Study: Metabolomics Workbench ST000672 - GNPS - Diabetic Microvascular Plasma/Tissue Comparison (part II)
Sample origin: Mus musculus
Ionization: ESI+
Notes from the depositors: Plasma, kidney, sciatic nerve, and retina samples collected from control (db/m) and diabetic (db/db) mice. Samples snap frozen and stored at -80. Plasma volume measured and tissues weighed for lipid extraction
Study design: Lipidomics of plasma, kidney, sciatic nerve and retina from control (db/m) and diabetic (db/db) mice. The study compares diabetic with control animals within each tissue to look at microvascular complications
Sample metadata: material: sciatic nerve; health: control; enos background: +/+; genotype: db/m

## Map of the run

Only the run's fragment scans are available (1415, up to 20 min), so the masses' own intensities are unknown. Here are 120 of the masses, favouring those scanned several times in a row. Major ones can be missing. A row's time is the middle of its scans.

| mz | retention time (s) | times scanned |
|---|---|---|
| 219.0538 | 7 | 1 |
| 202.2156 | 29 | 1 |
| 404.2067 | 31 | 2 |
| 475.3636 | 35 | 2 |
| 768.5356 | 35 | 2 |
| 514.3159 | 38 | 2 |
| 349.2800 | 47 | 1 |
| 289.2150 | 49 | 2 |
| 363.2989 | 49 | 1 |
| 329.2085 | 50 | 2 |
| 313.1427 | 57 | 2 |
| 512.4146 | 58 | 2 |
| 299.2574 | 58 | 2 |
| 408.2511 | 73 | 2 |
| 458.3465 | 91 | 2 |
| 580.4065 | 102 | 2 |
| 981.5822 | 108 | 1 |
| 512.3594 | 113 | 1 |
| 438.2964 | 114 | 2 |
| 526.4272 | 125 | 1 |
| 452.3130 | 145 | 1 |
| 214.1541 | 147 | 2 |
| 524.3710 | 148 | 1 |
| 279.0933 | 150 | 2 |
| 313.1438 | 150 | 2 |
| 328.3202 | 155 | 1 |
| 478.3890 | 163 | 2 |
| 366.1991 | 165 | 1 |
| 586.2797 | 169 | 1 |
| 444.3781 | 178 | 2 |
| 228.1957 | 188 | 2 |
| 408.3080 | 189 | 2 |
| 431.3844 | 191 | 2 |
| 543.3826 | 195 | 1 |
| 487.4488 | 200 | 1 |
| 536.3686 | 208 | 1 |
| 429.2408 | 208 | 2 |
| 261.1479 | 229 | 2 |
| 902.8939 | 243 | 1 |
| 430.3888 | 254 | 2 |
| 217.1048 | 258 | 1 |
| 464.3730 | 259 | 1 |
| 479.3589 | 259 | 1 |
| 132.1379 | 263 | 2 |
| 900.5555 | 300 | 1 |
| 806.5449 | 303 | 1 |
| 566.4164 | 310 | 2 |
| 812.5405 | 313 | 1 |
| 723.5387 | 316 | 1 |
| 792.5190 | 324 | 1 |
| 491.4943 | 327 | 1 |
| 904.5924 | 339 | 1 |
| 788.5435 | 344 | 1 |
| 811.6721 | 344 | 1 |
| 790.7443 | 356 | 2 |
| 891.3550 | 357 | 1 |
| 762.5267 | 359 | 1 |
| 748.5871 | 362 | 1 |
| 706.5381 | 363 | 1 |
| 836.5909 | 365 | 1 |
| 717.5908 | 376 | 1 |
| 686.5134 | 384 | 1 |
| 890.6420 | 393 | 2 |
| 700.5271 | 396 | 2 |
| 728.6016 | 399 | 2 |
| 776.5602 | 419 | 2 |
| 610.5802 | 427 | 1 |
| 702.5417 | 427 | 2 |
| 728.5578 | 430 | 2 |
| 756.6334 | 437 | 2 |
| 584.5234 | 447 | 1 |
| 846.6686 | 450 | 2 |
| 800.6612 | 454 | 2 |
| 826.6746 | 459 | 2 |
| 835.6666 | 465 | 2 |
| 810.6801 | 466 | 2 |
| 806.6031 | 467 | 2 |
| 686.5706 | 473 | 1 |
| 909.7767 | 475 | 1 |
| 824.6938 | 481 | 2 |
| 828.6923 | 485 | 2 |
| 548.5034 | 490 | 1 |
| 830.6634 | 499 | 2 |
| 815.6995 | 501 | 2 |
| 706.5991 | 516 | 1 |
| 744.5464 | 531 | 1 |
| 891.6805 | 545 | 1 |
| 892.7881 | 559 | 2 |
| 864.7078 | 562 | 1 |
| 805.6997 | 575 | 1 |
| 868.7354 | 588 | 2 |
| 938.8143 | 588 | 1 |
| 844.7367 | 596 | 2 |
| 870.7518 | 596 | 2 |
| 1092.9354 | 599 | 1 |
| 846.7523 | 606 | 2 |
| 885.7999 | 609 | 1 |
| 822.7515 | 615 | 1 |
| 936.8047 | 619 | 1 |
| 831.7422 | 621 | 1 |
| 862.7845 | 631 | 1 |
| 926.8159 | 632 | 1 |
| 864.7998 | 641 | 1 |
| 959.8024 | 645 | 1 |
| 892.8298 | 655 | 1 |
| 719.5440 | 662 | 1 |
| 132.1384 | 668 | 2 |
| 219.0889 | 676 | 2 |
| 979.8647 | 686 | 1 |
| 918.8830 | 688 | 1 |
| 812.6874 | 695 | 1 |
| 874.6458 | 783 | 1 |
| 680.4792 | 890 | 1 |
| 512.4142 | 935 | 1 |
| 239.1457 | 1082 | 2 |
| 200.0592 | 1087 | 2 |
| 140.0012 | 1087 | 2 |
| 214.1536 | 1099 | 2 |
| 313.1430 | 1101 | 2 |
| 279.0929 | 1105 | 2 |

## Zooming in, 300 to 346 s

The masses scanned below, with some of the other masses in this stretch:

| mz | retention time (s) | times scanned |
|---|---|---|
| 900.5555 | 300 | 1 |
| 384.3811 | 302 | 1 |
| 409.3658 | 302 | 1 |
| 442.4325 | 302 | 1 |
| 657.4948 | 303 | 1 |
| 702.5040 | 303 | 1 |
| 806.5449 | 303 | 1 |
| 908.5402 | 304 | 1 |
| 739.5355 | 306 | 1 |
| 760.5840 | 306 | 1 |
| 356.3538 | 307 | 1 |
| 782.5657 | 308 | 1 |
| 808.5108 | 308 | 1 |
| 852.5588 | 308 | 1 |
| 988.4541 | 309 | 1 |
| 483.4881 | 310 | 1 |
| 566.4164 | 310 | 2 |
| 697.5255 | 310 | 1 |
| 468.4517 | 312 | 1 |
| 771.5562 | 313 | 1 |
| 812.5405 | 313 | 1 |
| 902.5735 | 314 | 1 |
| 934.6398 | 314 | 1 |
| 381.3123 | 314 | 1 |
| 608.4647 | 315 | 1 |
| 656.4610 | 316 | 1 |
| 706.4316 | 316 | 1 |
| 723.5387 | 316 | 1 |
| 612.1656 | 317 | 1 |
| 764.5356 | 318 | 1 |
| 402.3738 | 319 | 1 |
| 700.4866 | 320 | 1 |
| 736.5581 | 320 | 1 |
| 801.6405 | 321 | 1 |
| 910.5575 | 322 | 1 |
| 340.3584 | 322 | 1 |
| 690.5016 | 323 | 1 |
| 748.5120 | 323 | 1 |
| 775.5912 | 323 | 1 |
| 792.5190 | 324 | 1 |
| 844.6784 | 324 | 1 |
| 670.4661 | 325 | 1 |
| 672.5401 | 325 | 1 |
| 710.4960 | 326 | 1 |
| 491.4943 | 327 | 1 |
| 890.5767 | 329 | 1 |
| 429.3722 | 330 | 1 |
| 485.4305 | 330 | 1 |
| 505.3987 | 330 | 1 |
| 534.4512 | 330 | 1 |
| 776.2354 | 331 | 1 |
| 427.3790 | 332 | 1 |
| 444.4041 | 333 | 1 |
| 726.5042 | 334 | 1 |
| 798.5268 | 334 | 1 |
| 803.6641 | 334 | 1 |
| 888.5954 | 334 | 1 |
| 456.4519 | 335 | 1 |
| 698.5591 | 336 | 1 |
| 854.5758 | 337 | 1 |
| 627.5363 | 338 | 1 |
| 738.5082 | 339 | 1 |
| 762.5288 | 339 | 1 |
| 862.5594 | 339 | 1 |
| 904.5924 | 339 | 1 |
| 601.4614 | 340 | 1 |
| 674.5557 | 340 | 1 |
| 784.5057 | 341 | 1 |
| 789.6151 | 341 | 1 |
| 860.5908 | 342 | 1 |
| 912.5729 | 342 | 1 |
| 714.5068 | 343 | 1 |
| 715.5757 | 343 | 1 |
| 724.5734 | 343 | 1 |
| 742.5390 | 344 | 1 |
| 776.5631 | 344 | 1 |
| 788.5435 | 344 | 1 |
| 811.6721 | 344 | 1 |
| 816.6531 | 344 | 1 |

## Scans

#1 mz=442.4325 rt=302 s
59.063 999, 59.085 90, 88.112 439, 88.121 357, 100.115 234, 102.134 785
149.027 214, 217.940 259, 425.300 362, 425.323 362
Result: By mass alone: 88.112 C5H14N+, 59.085 C4H11+.

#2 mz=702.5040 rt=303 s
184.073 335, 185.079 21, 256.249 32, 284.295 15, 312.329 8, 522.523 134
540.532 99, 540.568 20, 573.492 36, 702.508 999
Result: Fragments are those of a phosphatidylcholine. Mass fits PC 30:2, C38H72NO8P, as [M+H]+. Sum composition; the individual chains are not resolved.
Peak formulas, by exact mass:
  702.508 C38H73NO8P+ precursor
  573.492 C37H65O4+
  522.523 C34H68NO2+ (loss of C4H5O6P)
  284.295 C18H38NO+
  184.073 C5H15NO4P+

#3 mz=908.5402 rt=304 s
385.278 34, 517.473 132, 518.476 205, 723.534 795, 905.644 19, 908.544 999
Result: Level 3: PS 46:12 | C52H78NO10P | [M+H]+. Sum composition; the individual chains are not resolved.

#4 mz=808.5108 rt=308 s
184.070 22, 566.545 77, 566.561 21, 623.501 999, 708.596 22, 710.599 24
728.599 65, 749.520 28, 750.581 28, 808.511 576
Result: PS 38:6, C44H74NO10P, [M+H]+; phosphatidylserine by its class-specific fragments.

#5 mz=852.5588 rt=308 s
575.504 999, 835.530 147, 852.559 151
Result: C43H83NO13P+; most likely C43H79O13P as [M+NH4]+. No structure assigned. Estimated probability 0.97. Likely class: Glycerophospholipids.
Peak formulas, by exact mass:
  852.559 C43H83NO13P+ precursor
  575.504 C37H67O4+

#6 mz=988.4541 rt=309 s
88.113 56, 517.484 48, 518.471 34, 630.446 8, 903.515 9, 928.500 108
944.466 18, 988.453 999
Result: Neutral losses: CO2 to 944.466. By mass alone: 88.113 C5H14N+.

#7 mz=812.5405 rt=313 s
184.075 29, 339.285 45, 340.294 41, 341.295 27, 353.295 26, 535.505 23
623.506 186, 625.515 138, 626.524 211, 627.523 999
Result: The ion is C44H79NO10P+. Estimated probability 0.93. Likely class: Glycerophospholipids.
Peak formulas, by exact mass:
  627.523 C37H71O7+ (loss of C7H8NO3P)
  623.506 C41H67O4+

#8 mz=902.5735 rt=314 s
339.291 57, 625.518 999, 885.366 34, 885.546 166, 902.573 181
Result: Level 3: PI 38:5 | C47H81O13P | [M+NH4]+. Only the total of carbons and double bonds is known.
Peak formulas, by exact mass:
  902.573 C47H85NO13P+ precursor
  885.546 C47H82O13P+ (loss of NH3)
  339.291 C21H39O3+

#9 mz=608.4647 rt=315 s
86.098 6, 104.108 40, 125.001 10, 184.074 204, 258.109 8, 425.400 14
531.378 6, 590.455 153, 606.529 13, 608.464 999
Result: lysophosphatidylcholine; LPC 24:0; C32H66NO7P; [M+H]+.
Peak formulas, by exact mass:
  608.464 C32H67NO7P+ precursor
  590.455 C32H65NO6P+ (loss of H2O)
  425.400 C27H53O3+ (loss of C5H14NO4P)
  184.074 C5H15NO4P+
  125.001 C2H6O4P+
  104.108 C5H14NO+

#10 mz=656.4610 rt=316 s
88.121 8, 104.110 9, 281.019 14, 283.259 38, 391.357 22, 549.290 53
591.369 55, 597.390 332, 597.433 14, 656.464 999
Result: C34H68NNaO7P+; most likely C34H68NO7P as [M+Na]+. No structure assigned. Estimated probability 0.72.
Peak formulas, by exact mass:
  656.464 C34H68NNaO7P+ precursor
  597.433 C34H62O6P+
  597.390 C31H59NaO7P+ (loss of C3H9N)

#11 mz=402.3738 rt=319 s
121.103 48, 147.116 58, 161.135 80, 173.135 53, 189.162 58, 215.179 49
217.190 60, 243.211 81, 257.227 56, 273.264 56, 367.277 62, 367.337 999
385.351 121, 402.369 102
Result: Ranked ion formulas (unconfirmed): C27H48NO+ 0.51. Top candidate: [M+H]+ of C27H47NO. Under C27H48NO+: assigned ions: 367.337 C27H43+, 257.227 C19H29+, 243.211 C18H27+, 215.179 C16H23+. Neutral losses: H2O + NH3 to 367.337.

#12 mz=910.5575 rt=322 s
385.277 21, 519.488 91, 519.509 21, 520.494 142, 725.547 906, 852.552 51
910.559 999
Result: PS 46:11, C52H80NO10P, [M+H]+; phosphatidylserine by its class-specific fragments.
Peak formulas, by exact mass:
  910.559 C52H81NO10P+ precursor
  852.552 C50H79NO8P+ (loss of C2H2O2)

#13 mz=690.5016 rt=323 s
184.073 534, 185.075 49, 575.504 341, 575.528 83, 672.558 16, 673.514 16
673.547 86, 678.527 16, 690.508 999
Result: PC 29:1, C37H72NO8P, [M+H]+; phosphatidylcholine by its class-specific fragments. Only the total of carbons and double bonds is known.
Peak formulas, by exact mass:
  690.508 C37H73NO8P+ precursor
  184.073 C5H15NO4P+

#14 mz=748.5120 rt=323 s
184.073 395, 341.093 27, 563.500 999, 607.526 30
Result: Best ion formula, uncertain: C39H75NO10P+. A better scan would help confirm this.

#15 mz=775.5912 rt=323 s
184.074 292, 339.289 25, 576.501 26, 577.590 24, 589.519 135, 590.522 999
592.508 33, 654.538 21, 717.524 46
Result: A weak lead: PC 34:2, C42H80NO8P, [M+NH4]+. Estimated probability 0.61.
Peak formulas, by exact mass:
  184.074 C5H15NO4P+

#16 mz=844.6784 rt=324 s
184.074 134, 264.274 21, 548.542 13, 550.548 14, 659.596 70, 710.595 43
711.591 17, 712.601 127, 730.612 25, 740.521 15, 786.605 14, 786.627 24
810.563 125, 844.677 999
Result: Lipid: PC 40:1 (C48H94NO8P, [M+H]+). Sum composition; the individual chains are not resolved.
Peak formulas, by exact mass:
  844.677 C48H95NO8P+ precursor
  786.605 C44H85NO8P+ (loss of C4H10)
  730.612 C42H85NO6P+ (loss of C6H10O2)
  712.601 C42H83NO5P+ (loss of C6H12O3)
  659.596 C43H79O4+
  548.542 C36H70NO2+
  184.074 C5H15NO4P+

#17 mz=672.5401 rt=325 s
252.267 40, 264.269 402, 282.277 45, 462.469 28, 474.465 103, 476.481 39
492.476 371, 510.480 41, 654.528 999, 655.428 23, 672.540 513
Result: Fragments are those of a hexosylceramide. Mass fits HexCer 18:1;O2/14:0, C38H73NO8, as [M+H]+.
Peak formulas, by exact mass:
  672.540 C38H74NO8+ precursor
  264.269 C18H34N+

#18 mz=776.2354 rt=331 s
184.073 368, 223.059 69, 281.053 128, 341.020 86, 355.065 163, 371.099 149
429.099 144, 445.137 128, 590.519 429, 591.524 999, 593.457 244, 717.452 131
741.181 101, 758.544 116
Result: Reads as siloxane background ion. A better scan would help confirm this. Estimated probability 0.92.

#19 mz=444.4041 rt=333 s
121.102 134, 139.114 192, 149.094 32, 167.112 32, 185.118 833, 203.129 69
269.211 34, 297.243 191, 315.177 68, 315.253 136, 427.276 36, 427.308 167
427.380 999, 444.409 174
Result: C26H54NO4+; most likely C26H50O4 as [M+NH4]+. No structure assigned. Estimated probability 0.98. Likely class: Fatty Acyls.
Peak formulas, by exact mass:
  444.409 C26H54NO4+ precursor
  427.380 C26H51O4+ (loss of NH3)
  315.253 C18H35O4+ (loss of C8H19N)
  203.129 C10H19O4+
  185.118 C10H17O3+
  121.102 C9H13+

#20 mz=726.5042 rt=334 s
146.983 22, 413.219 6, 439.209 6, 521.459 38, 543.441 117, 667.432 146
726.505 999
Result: [M+Na]+ of PC 30:1, C38H74NO8P. Estimated probability 0.98.
Peak formulas, by exact mass:
  726.505 C38H74NNaO8P+ precursor
  667.432 C35H65NaO8P+ (loss of C3H9N)
  521.459 C33H61O4+
  146.983 C2H5NaO4P+

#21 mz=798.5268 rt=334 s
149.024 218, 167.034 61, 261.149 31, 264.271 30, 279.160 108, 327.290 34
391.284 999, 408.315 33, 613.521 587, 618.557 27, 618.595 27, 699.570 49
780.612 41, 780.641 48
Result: PS 37:4, C43H76NO10P, [M+H]+; phosphatidylserine by its class-specific fragments.
Peak formulas, by exact mass:
  613.521 C40H69O4+ (loss of C3H8NO6P)
  391.284 C24H39O4+
  279.160 C16H23O4+
  167.034 C8H7O4+
  149.024 C8H5O3+

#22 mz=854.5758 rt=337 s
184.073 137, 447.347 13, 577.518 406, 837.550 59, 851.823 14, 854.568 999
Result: Level 4: C43H85NO13P+.
Peak formulas, by exact mass:
  854.568 C43H85NO13P+ precursor
  837.550 C43H82O13P+ (loss of NH3)
  577.518 C37H69O4+
  184.073 C5H15NO4P+

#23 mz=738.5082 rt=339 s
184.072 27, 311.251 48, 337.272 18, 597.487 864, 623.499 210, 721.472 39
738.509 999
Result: Fragments are those of a phosphatidylethanolamine. Mass fits PE 36:5, C41H72NO8P, as [M+H]+.

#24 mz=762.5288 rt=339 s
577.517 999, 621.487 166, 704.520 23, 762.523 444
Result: The ion is C40H77NO10P+. Estimated probability 1.00.
Peak formulas, by exact mass:
  762.523 C40H77NO10P+ precursor
  621.487 C34H70O7P+ (loss of C6H7NO3)
  577.517 C37H69O4+ (loss of C3H8NO6P)

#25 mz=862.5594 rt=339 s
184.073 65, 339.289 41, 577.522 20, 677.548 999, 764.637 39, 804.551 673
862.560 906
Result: Fragments are those of a phosphatidylserine. Mass fits PS 42:7, C48H80NO10P, as [M+H]+.
Peak formulas, by exact mass:
  862.560 C48H81NO10P+ precursor
  339.289 C21H39O3+

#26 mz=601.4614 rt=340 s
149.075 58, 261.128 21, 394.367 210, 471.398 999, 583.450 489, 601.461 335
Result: C33H65N2O5S+; most likely C33H64N2O5S as [M+H]+. No structure assigned. Estimated probability 0.99. Likely class: Fatty Acyls.
Peak formulas, by exact mass:
  601.461 C33H65N2O5S+ precursor
  583.450 C33H63N2O4S+ (loss of H2O)
  394.367 C25H48NO2+
  149.075 C5H13N2OS+
Possible structures for C33H64N2O5S [M+H]+ (probability):
  CCCCCCCCCCCCCCCCCCCCCC(=O)SCCNC(=O)CCNC(=O)C(O)C(C)(C)CO (in silico) 19%
  not listed 81%

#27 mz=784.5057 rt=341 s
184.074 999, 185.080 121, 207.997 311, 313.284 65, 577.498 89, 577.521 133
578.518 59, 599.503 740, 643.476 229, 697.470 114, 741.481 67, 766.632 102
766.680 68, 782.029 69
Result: Best ion formula, uncertain: C40H76NNaO10P+. This ion alone may not settle the call. Estimated probability 0.87.

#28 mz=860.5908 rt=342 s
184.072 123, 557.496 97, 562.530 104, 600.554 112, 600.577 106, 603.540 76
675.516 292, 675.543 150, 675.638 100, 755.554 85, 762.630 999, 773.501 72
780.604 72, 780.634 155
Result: A weak lead: SHexCer 40:3;O2, C46H85NO11S, [M+H]+. Estimated probability 0.53.
Peak formulas, by exact mass:
  780.634 C46H86NO8+ (loss of SO3)
  762.630 C46H84NO7+ (loss of H2O4S)
  755.554 C43H79O8S+ (loss of C3H7NO3)
  600.577 C37H78NO2S+

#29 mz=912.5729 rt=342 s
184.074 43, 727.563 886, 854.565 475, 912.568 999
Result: phosphatidylserine; PS 46:10; C52H82NO10P; [M+H]+.

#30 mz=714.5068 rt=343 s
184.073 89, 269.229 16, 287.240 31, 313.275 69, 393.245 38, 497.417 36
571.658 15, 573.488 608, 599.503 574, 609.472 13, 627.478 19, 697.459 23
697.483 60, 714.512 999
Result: The ion is C39H73NO8P+. Estimated probability 0.95.
Peak formulas, by exact mass:
  714.512 C39H73NO8P+ precursor
  697.483 C39H70O8P+ (loss of NH3)
  573.488 C37H65O4+ (loss of C2H8NO4P)
  313.275 C19H37O3+
  184.073 C5H15NO4P+

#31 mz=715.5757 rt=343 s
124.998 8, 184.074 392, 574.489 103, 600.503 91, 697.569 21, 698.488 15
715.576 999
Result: sphingomyelin; SM 35:2;O2; C40H79N2O6P; [M+H]+.
Peak formulas, by exact mass:
  715.576 C40H80N2O6P+ precursor
  697.569 C40H78N2O5P+ (loss of H2O)
  184.074 C5H15NO4P+

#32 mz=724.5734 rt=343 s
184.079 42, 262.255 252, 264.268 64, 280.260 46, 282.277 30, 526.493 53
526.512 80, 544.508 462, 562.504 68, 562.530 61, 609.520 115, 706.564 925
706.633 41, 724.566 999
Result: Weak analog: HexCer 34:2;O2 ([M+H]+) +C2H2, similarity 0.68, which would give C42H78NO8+. Neutral losses: H2O to 706.564.

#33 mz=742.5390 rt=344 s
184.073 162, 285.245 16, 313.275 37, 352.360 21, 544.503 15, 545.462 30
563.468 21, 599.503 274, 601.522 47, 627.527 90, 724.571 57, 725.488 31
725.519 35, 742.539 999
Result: Formula only (level 4): ion C41H77NO8P+; adduct uncertain.
Peak formulas, by exact mass:
  742.539 C41H77NO8P+ precursor
  627.527 C40H69NO4+•
  601.522 C39H69O4+ (loss of C2H8NO4P)
  599.503 C39H67O4+
  563.468 C35H63O5+ (loss of C6H14NO3P)
  545.462 C38H59NO+•
  352.360 C23H46NO+
  313.275 C19H37O3+
  184.073 C5H15NO4P+

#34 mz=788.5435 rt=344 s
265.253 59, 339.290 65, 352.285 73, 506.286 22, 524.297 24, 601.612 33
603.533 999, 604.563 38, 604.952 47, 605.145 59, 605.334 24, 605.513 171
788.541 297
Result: Level 3: PS 36:2 | C42H78NO10P | [M+H]+.
Peak formulas, by exact mass:
  788.541 C42H79NO10P+ precursor
  605.513 C38H69O5+ (loss of C4H10NO5P)
  603.533 C39H71O4+ (loss of C3H8NO6P)
  352.285 C21H38NO3+
  339.290 C21H39O3+
  265.253 C18H33O+

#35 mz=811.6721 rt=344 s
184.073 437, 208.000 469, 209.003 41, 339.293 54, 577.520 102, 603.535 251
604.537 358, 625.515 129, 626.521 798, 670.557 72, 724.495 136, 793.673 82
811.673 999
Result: Lipid: SM 42:3;O2 (C47H91N2O6P, [M+H]+).
Peak formulas, by exact mass:
  811.673 C47H92N2O6P+ precursor
  670.557 C39H77NO5P+ (loss of C8H15NO)
  184.073 C5H15NO4P+

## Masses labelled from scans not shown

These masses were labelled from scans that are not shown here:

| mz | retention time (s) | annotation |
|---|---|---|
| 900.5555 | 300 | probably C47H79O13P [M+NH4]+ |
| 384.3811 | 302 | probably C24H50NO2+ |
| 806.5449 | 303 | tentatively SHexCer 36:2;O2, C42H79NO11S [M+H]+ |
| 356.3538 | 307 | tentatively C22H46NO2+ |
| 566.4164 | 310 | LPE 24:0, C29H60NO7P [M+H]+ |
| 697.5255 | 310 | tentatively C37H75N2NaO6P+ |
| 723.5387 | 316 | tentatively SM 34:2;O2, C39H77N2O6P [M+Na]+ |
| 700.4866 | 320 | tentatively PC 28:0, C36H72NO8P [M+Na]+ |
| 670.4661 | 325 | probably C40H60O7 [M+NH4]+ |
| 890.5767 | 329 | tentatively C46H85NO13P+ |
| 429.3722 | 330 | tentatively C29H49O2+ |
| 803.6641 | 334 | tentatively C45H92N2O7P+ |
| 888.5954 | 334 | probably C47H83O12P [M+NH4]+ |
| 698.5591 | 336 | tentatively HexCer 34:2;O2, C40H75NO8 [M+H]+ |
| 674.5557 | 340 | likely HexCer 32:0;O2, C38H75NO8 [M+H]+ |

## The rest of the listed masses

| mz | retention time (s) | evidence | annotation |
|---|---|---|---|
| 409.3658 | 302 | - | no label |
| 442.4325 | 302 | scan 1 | no label |
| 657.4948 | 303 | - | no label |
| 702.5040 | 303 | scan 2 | PC 30:2, C38H72NO8P [M+H]+ |
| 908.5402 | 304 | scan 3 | PS 46:12, C52H78NO10P [M+H]+ |
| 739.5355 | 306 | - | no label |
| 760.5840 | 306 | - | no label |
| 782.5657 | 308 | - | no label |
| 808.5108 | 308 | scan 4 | PS 38:6, C44H74NO10P [M+H]+ |
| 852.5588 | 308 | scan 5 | probably C43H79O13P [M+NH4]+ |
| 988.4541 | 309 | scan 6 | no label |
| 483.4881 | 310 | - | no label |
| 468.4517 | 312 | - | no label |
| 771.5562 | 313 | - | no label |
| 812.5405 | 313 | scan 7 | C44H79NO10P+ |
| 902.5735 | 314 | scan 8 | PI 38:5, C47H81O13P [M+NH4]+ |
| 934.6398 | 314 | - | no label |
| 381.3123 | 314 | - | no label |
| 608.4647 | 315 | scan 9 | LPC 24:0, C32H66NO7P [M+H]+ |
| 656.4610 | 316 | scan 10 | probably C34H68NO7P [M+Na]+ |
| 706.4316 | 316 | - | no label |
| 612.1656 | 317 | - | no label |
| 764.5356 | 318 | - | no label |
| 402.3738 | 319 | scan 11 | no label |
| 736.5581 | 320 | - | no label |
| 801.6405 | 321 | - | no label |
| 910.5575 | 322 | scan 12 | PS 46:11, C52H80NO10P [M+H]+ |
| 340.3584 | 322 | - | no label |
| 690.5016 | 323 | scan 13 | PC 29:1, C37H72NO8P [M+H]+ |
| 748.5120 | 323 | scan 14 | tentatively C39H75NO10P+ |
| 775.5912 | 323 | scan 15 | tentatively PC 34:2, C42H80NO8P [M+NH4]+ |
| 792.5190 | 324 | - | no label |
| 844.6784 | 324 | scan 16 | PC 40:1, C48H94NO8P [M+H]+ |
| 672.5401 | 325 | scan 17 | HexCer 18:1;O2/14:0, C38H73NO8 [M+H]+ |
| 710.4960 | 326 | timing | probably [M+K]+ of the molecule that gives 672.5401 (HexCer 18:1;O2/14:0) |
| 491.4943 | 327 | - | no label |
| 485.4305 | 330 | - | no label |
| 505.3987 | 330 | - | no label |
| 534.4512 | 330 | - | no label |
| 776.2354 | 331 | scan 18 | probably a siloxane background ion |
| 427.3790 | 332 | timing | probably [M+H]+ of the molecule that gives 444.4041 (C26H50O4) |
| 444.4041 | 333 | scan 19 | probably C26H50O4 [M+NH4]+ |
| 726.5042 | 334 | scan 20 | PC 30:1, C38H74NO8P [M+Na]+ |
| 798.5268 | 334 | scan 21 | PS 37:4, C43H76NO10P [M+H]+ |
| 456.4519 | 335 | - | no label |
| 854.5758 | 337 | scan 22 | C43H85NO13P+ |
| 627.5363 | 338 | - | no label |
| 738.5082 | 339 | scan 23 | PE 36:5, C41H72NO8P [M+H]+ |
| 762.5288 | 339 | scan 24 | C40H77NO10P+ |
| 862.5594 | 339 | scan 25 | PS 42:7, C48H80NO10P [M+H]+ |
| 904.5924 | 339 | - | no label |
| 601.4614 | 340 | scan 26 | probably C33H64N2O5S [M+H]+ |
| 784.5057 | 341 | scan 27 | tentatively C40H76NNaO10P+ |
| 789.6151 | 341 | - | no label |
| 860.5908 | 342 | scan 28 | tentatively SHexCer 40:3;O2, C46H85NO11S [M+H]+ |
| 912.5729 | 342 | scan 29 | PS 46:10, C52H82NO10P [M+H]+ |
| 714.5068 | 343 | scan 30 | C39H73NO8P+ |
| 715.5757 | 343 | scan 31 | SM 35:2;O2, C40H79N2O6P [M+H]+ |
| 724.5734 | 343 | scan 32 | no label |
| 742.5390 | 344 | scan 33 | C41H77NO8P+ |
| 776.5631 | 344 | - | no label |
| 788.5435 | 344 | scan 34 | PS 36:2, C42H78NO10P [M+H]+ |
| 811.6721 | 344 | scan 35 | SM 42:3;O2, C47H91N2O6P [M+H]+ |
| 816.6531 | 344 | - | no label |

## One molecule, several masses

- At 325 s, 2 masses probably come from one molecule, HexCer 18:1;O2/14:0 (C38H73NO8): 672.5401 [M+H]+ and 710.4960 [M+K]+.
- At 333 s, 2 masses probably come from one molecule, C26H50O4: 444.4041 [M+NH4]+ and 427.3790 [M+H]+.